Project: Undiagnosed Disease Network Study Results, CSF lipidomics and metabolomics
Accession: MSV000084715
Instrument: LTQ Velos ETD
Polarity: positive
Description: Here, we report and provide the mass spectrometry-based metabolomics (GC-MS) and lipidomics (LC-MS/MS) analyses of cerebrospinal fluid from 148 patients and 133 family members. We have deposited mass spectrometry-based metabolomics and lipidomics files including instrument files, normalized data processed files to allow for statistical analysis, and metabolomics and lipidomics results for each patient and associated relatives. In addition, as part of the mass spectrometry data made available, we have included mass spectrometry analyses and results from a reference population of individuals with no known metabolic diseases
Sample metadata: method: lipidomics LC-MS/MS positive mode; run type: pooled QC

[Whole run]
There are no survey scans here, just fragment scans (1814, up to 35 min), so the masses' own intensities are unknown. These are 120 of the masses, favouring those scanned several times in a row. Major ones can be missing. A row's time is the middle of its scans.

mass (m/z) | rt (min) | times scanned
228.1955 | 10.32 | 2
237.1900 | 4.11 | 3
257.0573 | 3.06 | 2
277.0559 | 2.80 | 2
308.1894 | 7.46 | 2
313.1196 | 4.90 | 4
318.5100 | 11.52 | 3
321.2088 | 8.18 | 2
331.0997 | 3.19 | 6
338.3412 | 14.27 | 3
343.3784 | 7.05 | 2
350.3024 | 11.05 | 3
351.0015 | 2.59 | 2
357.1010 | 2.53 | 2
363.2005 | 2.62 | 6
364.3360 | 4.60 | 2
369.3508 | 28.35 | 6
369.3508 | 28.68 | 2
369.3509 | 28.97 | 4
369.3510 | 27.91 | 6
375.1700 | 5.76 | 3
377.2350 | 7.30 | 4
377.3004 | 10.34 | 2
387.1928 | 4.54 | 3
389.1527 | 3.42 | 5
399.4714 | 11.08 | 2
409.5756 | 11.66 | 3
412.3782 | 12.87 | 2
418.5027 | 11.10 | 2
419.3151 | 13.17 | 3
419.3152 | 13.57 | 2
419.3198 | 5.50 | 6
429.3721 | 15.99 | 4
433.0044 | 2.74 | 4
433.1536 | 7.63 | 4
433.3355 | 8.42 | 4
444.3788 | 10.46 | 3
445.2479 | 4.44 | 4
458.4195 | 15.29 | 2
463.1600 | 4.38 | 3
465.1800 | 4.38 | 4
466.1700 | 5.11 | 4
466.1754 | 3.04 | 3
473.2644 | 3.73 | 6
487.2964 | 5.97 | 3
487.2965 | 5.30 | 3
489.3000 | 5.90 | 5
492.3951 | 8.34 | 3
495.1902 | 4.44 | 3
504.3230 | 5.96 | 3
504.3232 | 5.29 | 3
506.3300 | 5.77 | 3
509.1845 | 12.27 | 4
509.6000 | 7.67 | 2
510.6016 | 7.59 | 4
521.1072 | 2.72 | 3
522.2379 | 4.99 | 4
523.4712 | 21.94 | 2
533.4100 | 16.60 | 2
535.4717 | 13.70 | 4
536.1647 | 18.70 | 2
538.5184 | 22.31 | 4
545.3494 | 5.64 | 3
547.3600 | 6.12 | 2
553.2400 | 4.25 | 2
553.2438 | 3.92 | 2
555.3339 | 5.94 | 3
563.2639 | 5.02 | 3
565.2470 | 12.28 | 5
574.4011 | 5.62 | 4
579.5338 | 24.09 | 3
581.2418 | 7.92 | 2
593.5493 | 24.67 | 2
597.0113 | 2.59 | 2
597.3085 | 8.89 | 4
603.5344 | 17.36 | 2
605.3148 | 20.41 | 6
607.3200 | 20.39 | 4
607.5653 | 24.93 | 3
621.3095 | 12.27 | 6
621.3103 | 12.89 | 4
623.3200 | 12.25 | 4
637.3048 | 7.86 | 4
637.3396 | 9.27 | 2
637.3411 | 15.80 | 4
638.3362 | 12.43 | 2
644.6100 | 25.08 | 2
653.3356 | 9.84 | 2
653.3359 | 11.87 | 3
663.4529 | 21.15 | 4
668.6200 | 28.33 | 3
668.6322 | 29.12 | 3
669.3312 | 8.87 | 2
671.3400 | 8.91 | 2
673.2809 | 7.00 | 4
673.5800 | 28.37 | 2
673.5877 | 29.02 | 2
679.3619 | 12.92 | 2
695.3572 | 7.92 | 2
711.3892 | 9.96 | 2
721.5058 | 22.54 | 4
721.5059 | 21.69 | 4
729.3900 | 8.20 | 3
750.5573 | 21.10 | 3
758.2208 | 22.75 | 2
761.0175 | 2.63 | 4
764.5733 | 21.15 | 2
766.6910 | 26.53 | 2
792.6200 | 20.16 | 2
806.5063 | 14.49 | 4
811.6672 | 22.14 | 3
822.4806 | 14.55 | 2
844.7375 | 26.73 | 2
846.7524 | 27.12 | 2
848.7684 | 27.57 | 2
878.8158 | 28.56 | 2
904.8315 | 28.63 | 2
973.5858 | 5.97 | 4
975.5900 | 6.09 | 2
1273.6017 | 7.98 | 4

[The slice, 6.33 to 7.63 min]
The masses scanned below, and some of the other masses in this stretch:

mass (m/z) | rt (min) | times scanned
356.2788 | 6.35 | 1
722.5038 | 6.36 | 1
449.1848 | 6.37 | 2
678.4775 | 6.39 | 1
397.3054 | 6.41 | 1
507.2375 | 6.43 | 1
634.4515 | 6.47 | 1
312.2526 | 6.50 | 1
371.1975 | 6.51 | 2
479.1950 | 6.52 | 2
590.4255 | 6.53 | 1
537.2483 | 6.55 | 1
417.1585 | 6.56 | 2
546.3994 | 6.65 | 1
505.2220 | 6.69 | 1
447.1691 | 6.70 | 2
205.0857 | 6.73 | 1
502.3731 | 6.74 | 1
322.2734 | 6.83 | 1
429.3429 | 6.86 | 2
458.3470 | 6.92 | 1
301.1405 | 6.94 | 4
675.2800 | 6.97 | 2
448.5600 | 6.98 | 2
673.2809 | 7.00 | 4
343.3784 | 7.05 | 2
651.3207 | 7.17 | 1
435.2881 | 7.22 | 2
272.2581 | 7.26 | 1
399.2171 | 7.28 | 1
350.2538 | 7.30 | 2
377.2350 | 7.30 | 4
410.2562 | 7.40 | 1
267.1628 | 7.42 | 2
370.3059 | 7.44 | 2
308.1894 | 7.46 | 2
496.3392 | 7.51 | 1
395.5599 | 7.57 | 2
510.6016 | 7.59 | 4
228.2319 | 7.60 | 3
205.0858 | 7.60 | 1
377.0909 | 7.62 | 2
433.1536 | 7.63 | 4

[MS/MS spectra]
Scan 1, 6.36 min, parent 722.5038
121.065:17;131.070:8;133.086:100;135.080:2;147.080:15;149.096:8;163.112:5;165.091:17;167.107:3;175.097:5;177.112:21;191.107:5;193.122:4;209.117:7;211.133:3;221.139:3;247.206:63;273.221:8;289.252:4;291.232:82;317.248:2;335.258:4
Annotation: [M+NH4]+ of C37H68O12; a weak lead is CCCCCCCCCc1ccc(OCCOCCOCCOCCOCCOCCOCCOCCOCCOCCOCCO)cc1 or something close to it. Estimated probability 0.53.
Assigned peaks:
  121.065 C8H9O+
  131.070 C6H11O3+
  133.086 C6H13O3+
  147.080 C10H11O+
  149.096 C10H13O+
  163.112 C11H15O+
  165.091 C10H13O2+
  175.097 C8H15O4+
  177.112 C8H17O4+
  191.107 C12H15O2+
  193.122 C12H17O2+
  209.117 C12H17O3+
  247.206 C17H27O+
  273.221 C19H29O+
  291.232 C19H31O2+
Structure candidates for C37H68O12 [M+NH4]+, most likely first:
  CCCCCCCCCc1ccc(OCCOCCOCCOCCOCCOCCOCCOCCOCCOCCOCCO)cc1 (0.39)
  CCCCCCC(C)(C)c1ccc(OCCOCCOCCOCCOCCOCCOCCOCCOCCOCCOCCO)cc1 (0.05)
  CCC(C)CCC(CC)c1ccc(OCCOCCOCCOCCOCCOCCOCCOCCOCCOCCOCCO)cc1 (0.05)
  CCCCCC(C)(CC)c1ccc(OCCOCCOCCOCCOCCOCCOCCOCCOCCOCCOCCO)cc1 (0.04)
  not listed (0.47)

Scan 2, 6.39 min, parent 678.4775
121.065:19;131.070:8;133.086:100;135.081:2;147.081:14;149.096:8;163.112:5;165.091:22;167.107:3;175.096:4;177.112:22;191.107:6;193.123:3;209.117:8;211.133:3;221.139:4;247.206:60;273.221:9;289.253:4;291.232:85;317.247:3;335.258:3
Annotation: [M+NH4]+ of C35H64O11; a weak lead is CCCCCCCCCc1ccc(OCCOCCOCCOCCOCCOCCOCCOCCOCCOCCO)cc1 or something close to it. Estimated probability 0.53.
Assigned peaks:
  121.065 C8H9O+
  131.070 C6H11O3+
  133.086 C6H13O3+
  147.081 C10H11O+
  149.096 C10H13O+
  163.112 C11H15O+
  165.091 C10H13O2+
  175.096 C8H15O4+
  177.112 C8H17O4+
  191.107 C12H15O2+
  209.117 C12H17O3+
  247.206 C17H27O+
  273.221 C19H29O+
  291.232 C19H31O2+
Structure candidates for C35H64O11 [M+NH4]+, most likely first:
  CCCCCCCCCc1ccc(OCCOCCOCCOCCOCCOCCOCCOCCOCCOCCO)cc1 (0.34)
  CC(C)CC(C)CC(C)c1ccc(OCCOCCOCCOCCOCCOCCOCCOCCOCCOCCO)cc1 (0.06)
  CCC(C)CCC(CC)c1ccc(OCCOCCOCCOCCOCCOCCOCCOCCOCCOCCO)cc1 (0.06)
  CCCCCCC(C)(C)c1ccc(OCCOCCOCCOCCOCCOCCOCCOCCOCCOCCO)cc1 (0.04)
  CC(C)CCCCCCc1ccc(OCCOCCOCCOCCOCCOCCOCCOCCOCCOCCO)cc1 (0.03)
  not listed (0.47)

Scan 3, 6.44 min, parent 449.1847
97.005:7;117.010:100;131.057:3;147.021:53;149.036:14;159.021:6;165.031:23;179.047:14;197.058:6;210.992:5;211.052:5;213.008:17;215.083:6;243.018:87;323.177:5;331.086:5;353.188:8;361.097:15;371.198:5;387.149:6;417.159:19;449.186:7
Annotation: Tentative composition C20H35O7P2+. Estimated probability 0.58.
Assigned peaks:
  97.005 CH6O3P+
  147.021 C5H8O3P+
  149.036 C5H10O3P+
  159.021 C6H8O3P+
  165.031 C5H10O4P+
  179.047 C6H12O4P+
  210.992 C5H9O5P2+
  211.052 C10H12O3P+
  213.008 C5H11O5P2+
  215.083 C10H16O3P+
  243.018 C6H13O6P2+
  323.177 C18H28O3P+ loss of C2H7O4P
  331.086 C14H21O5P2+ loss of C6H14O2
  353.188 C19H30O4P+ loss of CH5O3P
  361.097 C15H23O6P2+ loss of C5H12O
  387.149 C18H29O5P2+ loss of C2H6O2
  417.159 C19H31O6P2+ loss of CH4O
  449.186 C20H35O7P2+ precursor

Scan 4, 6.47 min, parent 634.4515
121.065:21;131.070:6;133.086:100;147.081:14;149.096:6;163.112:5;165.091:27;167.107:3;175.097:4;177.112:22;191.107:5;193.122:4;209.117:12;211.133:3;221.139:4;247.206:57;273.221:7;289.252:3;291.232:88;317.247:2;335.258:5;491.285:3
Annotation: [M+NH4]+ of C33H60O10; best candidate, uncertain: Nonoxynol-9, CCCCCCCCCc1ccc(OCCOCCOCCOCCOCCOCCOCCOCCOCCO)cc1. Estimated probability 0.52. Likely class: Phenol ethers.
Assigned peaks:
  121.065 C8H9O+
  131.070 C6H11O3+
  133.086 C6H13O3+
  147.081 C10H11O+
  149.096 C10H13O+
  163.112 C11H15O+
  165.091 C10H13O2+
  177.112 C8H17O4+
  191.107 C12H15O2+
  209.117 C12H17O3+
  221.139 C10H21O5+
  247.206 C17H27O+
  273.221 C19H29O+
  291.232 C19H31O2+
  335.258 C21H35O3+
Structure candidates for C33H60O10 [M+NH4]+, most likely first:
  Nonoxynol-9, CCCCCCCCCc1ccc(OCCOCCOCCOCCOCCOCCOCCOCCOCCO)cc1 (0.52)
  CCC(C)CCC(CC)c1ccc(OCCOCCOCCOCCOCCOCCOCCOCCOCCO)cc1 (0.07)
  CCC(C)CC(C)(CC)c1ccc(OCCOCCOCCOCCOCCOCCOCCOCCOCCO)cc1 (0.06)
  CCCCCCC(C)(C)c1ccc(OCCOCCOCCOCCOCCOCCOCCOCCOCCO)cc1 (0.05)
  not listed (0.30)

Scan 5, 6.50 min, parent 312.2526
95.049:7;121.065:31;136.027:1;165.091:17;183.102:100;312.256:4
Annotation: [M+NH4]+ of C18H30O3; best candidate, uncertain: NP-40, CC(C)(C)CC(C)(C)c1ccc(OCCOCCO)cc1. Estimated probability 0.50.
Assigned peaks:
  95.049 C6H7O+
  121.065 C8H9O+
  165.091 C10H13O2+
  183.102 C10H15O3+ loss of C8H19N
  312.256 C18H34NO3+ precursor
Structure candidates for C18H30O3 [M+NH4]+, most likely first:
  NP-40, CC(C)(C)CC(C)(C)c1ccc(OCCOCCO)cc1 (0.50)
  not listed (0.50)

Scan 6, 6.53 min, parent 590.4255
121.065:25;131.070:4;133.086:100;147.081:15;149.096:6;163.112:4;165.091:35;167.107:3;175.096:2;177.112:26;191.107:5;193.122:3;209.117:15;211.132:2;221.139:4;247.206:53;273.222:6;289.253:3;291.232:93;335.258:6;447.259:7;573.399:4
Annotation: [M+NH4]+ of C31H56O9; a weak lead is CCCCCCCCCc1ccc(OCCOCCOCCOCCOCCOCCOCCOCCO)cc1 or something close to it. Estimated probability 0.52.
Assigned peaks:
  121.065 C8H9O+
  131.070 C6H11O3+
  147.081 C10H11O+
  149.096 C10H13O+
  165.091 C10H13O2+
  191.107 C12H15O2+
  209.117 C12H17O3+
  247.206 C17H27O+
  273.222 C19H29O+
  291.232 C19H31O2+
  447.259 C22H39O9+ loss of C9H21N
  573.399 C31H57O9+ loss of NH3
Structure candidates for C31H56O9 [M+NH4]+, most likely first:
  CCCCCCCCCc1ccc(OCCOCCOCCOCCOCCOCCOCCOCCO)cc1 (0.32)
  CCCCCCC(C)(C)c1ccc(OCCOCCOCCOCCOCCOCCOCCOCCO)cc1 (0.06)
  CCC(C)CCC(CC)c1ccc(OCCOCCOCCOCCOCCOCCOCCOCCO)cc1 (0.04)
  CCCCC(CCCC)c1ccc(OCCOCCOCCOCCOCCOCCOCCOCCO)cc1 (0.04)
  CCCCCC(C)(CC)c1ccc(OCCOCCOCCOCCOCCOCCOCCOCCO)cc1 (0.03)
  not listed (0.51)

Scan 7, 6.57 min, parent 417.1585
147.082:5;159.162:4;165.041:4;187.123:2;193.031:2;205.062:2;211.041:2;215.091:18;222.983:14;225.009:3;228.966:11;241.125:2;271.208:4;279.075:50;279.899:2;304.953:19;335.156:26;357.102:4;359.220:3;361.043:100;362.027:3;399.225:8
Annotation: Tentative composition C19H31O6P2+. A better scan would help confirm this. Some main peaks are unassigned, so the spectrum may be mixed.

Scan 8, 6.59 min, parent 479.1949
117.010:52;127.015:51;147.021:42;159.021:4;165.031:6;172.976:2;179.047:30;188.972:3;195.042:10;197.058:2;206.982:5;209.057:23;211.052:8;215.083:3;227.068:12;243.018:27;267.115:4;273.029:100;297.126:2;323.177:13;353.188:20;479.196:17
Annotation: Likely formula C21H36O8P2 ([M+H]+, ion C21H37O8P2+). Estimated probability 0.81.
Assigned peaks:
  127.015 C2H8O4P+
  147.021 C5H8O3P+
  165.031 C5H10O4P+
  179.047 C6H12O4P+
  195.042 C6H12O5P+
  206.982 C2H9O7P2+
  209.057 C7H14O5P+
  211.052 C10H12O3P+
  243.018 C6H13O6P2+
  273.029 C7H15O7P2+
  323.177 C18H28O3P+ loss of C3H9O5P
  353.188 C19H30O4P+ loss of C2H7O4P
  479.196 C21H37O8P2+ precursor
Structure candidates for C21H36O8P2 [M+H]+, most likely first:
  COP(=O)(OC)OCC1(CO)COP(Oc2ccc(C(C)(C)C)cc2C(C)(C)C)OC1 (in silico) (0.13)
  not listed (0.87)

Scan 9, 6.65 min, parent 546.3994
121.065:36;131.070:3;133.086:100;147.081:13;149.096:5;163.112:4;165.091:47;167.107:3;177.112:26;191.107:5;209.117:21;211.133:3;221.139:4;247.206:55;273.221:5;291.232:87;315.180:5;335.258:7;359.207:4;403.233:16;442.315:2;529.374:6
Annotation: [M+NH4]+ of C29H52O8; a weak lead is CCCCCCCCCc1ccc(OCCOCCOCCOCCOCCOCCOCCO)cc1 or something close to it. Estimated probability 0.51.
Assigned peaks:
  121.065 C8H9O+
  147.081 C10H11O+
  149.096 C10H13O+
  165.091 C10H13O2+
  191.107 C12H15O2+
  209.117 C12H17O3+
  247.206 C17H27O+
  273.221 C19H29O+
  291.232 C19H31O2+
  315.180 C16H27O6+
  359.207 C18H31O7+ loss of C11H25NO
  403.233 C20H35O8+ loss of C9H21N
  529.374 C29H53O8+ loss of NH3
Structure candidates for C29H52O8 [M+NH4]+, most likely first:
  CCCCCCCCCc1ccc(OCCOCCOCCOCCOCCOCCOCCO)cc1 (0.21)
  CCCCCCC(C)(C)c1ccc(OCCOCCOCCOCCOCCOCCOCCO)cc1 (0.17)
  not listed (0.62)

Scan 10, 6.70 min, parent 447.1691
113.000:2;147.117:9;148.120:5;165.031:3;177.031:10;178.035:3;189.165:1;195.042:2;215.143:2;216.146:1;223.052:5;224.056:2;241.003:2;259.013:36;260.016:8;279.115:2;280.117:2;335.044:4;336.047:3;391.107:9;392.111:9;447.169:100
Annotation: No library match. No confident formula. Neutral losses: C4H8 to 391.107. Small ions: 147.117 C11H15+.

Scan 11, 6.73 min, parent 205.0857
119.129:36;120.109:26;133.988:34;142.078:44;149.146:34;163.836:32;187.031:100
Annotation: Tentative composition C12H13O3+. A better scan would help confirm this.

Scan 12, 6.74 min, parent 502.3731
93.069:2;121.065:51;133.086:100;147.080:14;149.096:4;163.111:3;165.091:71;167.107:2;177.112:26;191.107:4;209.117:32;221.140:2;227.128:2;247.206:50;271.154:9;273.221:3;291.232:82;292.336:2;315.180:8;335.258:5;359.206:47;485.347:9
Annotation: [M+NH4]+ of C27H48O7; a weak lead is CCCCCCCCCc1ccc(OCCOCCOCCOCCOCCOCCO)cc1 or something close to it. Estimated probability 0.52. Likely class: Benzene and substituted derivatives.
Assigned peaks:
  121.065 C8H9O+
  147.080 C10H11O+
  149.096 C10H13O+
  165.091 C10H13O2+
  209.117 C12H17O3+
  247.206 C17H27O+
  271.154 C14H23O5+
  315.180 C16H27O6+ loss of C11H25NO
  359.206 C18H31O7+ loss of C9H21N
  485.347 C27H49O7+ loss of NH3
Structure candidates for C27H48O7 [M+NH4]+, most likely first:
  CCCCCCCCCc1ccc(OCCOCCOCCOCCOCCOCCO)cc1 (0.37)
  CCCCCCC(C)(C)c1ccc(OCCOCCOCCOCCOCCOCCO)cc1 (0.29)
  CCC(C)CCC(CC)c1ccc(OCCOCCOCCOCCOCCOCCO)cc1 (0.04)
  not listed (0.30)

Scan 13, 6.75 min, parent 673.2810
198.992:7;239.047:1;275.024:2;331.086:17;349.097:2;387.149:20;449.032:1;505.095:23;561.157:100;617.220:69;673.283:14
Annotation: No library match. Ranked ion formulas (unconfirmed): C33H46NaO13+, score 0.24. Neutral losses: C4H8 to 617.220.

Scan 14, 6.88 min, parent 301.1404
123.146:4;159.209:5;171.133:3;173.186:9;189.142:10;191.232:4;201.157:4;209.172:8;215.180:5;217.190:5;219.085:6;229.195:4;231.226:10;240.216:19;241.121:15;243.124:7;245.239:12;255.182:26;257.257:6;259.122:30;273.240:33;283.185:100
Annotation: Composition C16H22NaO4+; not identified further. Another ion of the same compound would help confirm this.

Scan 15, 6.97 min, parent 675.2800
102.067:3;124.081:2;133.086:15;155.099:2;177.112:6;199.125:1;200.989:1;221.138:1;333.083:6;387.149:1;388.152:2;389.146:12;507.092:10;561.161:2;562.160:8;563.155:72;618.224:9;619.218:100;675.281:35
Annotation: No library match. No confident formula. Neutral losses: C4H8 to 619.218. Small ions: 133.086 C6H13O3+.

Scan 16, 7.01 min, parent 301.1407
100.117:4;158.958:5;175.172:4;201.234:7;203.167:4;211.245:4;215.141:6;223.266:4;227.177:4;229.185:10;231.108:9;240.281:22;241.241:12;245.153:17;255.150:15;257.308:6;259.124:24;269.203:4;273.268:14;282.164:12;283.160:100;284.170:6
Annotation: Composition C16H22NaO4+; not identified further. Another ion of the same compound would help confirm this.

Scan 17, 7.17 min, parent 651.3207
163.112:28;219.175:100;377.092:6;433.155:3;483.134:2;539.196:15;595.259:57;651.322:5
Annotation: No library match. Ranked ion formulas (unconfirmed): C30H51O15+, score 0.87. The first would be C30H50O15 as [M+H]+. If C30H51O15+: peaks explained: 595.259 C26H43O15+, 539.196 C22H35O15+, 377.092 C11H21O14+, 219.175 C15H23O+, 163.112 C11H15O+. Neutral losses: C4H8 to 595.259.

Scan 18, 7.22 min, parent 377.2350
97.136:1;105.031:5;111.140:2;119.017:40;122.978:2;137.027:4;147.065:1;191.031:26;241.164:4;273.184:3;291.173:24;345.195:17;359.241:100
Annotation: Composition C19H37O5S+; not identified further. A better scan would help confirm this. Some main peaks are unassigned, so the spectrum may be mixed.

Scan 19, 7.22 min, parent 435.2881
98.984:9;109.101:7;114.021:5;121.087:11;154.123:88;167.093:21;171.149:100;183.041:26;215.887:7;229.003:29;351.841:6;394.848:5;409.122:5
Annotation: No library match. No confident formula. Small ions: 171.149 C9H19N2O+, 167.093 C7H11N4O+, 154.123 C9H16NO+, 109.101 C8H13+.

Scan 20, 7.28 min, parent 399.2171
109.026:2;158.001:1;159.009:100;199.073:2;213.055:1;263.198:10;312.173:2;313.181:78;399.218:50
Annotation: Tentative composition C19H36NaO5S+. Estimated probability 0.71.
Assigned peaks:
  159.009 C4H8NaO3S+
  263.198 C15H28NaO2+ loss of C4H8O3S
  313.181 C15H30NaO3S+ loss of C4H6O2
  399.218 C19H36NaO5S+ precursor

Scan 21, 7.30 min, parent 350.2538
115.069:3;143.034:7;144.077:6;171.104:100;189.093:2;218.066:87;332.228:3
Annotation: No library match. No confident formula. Small ions: 144.077 C5H10N3O2+, 143.034 C6H7O4+.

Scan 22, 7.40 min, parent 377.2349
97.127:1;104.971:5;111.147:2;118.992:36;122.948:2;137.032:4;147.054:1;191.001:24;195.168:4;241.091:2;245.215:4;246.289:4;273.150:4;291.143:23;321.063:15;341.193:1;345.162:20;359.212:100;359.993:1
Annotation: Composition C19H37O5S+; not identified further. A better scan would help confirm this. Some main peaks are unassigned, so the spectrum may be mixed.

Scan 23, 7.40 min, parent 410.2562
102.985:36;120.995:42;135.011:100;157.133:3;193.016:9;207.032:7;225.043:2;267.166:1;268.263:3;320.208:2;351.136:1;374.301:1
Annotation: Tentative composition C19H40NO6S+. Estimated probability 0.66.
Assigned peaks:
  102.985 C3H3O2S+
  120.995 C3H5O3S+
  135.011 C4H7O3S+
  193.016 C6H9O5S+
  207.032 C7H11O5S+
Structure candidates for C19H36O6S [M+NH4]+, most likely first:
  CCCCCCCCCCCCOC(=O)CCS(=O)(=O)CCC(=O)OC (in silico) (0.15)
  not listed (0.85)

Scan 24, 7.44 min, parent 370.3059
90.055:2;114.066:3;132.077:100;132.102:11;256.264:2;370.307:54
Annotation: Likely formula C20H39N3O3 ([M+H]+, ion C20H40N3O3+). Estimated probability 0.97.
Assigned peaks:
  132.077 C4H10N3O2+
  132.102 C6H14NO2+
  370.307 C20H40N3O3+ precursor

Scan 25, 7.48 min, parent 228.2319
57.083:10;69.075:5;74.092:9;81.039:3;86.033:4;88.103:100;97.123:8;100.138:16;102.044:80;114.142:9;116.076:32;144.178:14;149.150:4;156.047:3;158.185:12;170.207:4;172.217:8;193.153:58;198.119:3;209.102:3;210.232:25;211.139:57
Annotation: Tentative composition C14H30NO+. Some main peaks are unassigned, so the spectrum may be mixed.

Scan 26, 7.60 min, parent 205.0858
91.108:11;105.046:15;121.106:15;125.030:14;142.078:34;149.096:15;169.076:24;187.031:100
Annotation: Tentative composition C12H13O3+. A better scan would help confirm this.

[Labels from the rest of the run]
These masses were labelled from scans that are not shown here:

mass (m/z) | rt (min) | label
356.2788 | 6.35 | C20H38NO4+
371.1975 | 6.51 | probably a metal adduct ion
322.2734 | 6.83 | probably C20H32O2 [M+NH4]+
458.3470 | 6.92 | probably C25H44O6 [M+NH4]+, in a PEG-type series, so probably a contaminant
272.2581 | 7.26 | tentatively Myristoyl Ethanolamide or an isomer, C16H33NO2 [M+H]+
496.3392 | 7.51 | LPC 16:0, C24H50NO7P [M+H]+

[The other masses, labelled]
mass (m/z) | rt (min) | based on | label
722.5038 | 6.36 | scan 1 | tentatively CCCCCCCCCc1ccc(OCCOCCOCCOCCOCCOCCOCCOCCOCCOCCOCCO)cc1 or an isomer, C37H68O12 [M+NH4]+, usually a lab contaminant
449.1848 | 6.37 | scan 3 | tentatively C20H35O7P2+
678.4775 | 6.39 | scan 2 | tentatively CCCCCCCCCc1ccc(OCCOCCOCCOCCOCCOCCOCCOCCOCCOCCO)cc1 or an isomer, C35H64O11 [M+NH4]+, usually a lab contaminant
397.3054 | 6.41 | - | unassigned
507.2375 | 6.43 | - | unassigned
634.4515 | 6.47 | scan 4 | tentatively Nonoxynol-9, C33H60O10 [M+NH4]+, usually a lab contaminant
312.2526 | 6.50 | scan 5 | tentatively NP-40, C18H30O3 [M+NH4]+, usually a lab contaminant
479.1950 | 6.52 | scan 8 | probably C21H36O8P2 [M+H]+
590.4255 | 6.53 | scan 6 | tentatively CCCCCCCCCc1ccc(OCCOCCOCCOCCOCCOCCOCCOCCO)cc1 or an isomer, C31H56O9 [M+NH4]+, usually a lab contaminant
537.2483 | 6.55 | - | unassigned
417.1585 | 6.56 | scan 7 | tentatively C19H31O6P2+ (the spectrum may be mixed)
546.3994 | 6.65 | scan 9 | tentatively CCCCCCCCCc1ccc(OCCOCCOCCOCCOCCOCCOCCO)cc1 or an isomer, C29H52O8 [M+NH4]+, usually a lab contaminant
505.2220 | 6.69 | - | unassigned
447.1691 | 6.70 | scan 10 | unassigned
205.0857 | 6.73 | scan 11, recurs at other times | tentatively C12H13O3+ (perhaps background, or a peak's tail)
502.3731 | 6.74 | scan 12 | tentatively CCCCCCCCCc1ccc(OCCOCCOCCOCCOCCOCCO)cc1 or an isomer, C27H48O7 [M+NH4]+, usually a lab contaminant
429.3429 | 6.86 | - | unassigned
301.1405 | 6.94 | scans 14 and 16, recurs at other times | probably C16H22NaO4+ (perhaps background, or a peak's tail)
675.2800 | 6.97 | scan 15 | unassigned
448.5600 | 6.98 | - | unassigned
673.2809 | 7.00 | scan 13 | unassigned
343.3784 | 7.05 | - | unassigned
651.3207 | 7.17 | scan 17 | unassigned
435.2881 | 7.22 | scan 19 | unassigned
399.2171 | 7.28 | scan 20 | tentatively C19H36NaO5S+
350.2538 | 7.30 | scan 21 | unassigned
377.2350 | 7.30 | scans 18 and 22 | probably C19H37O5S+ (the spectrum may be mixed)
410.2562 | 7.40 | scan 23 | tentatively C19H40NO6S+
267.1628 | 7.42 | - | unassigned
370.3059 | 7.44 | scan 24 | probably C20H39N3O3 [M+H]+
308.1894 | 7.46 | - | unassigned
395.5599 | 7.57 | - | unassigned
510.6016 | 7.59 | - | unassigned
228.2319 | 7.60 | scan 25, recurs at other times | tentatively C14H30NO+ (the spectrum may be mixed) (perhaps background, or a peak's tail)
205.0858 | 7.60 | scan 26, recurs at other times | tentatively C12H13O3+ (perhaps background, or a peak's tail)
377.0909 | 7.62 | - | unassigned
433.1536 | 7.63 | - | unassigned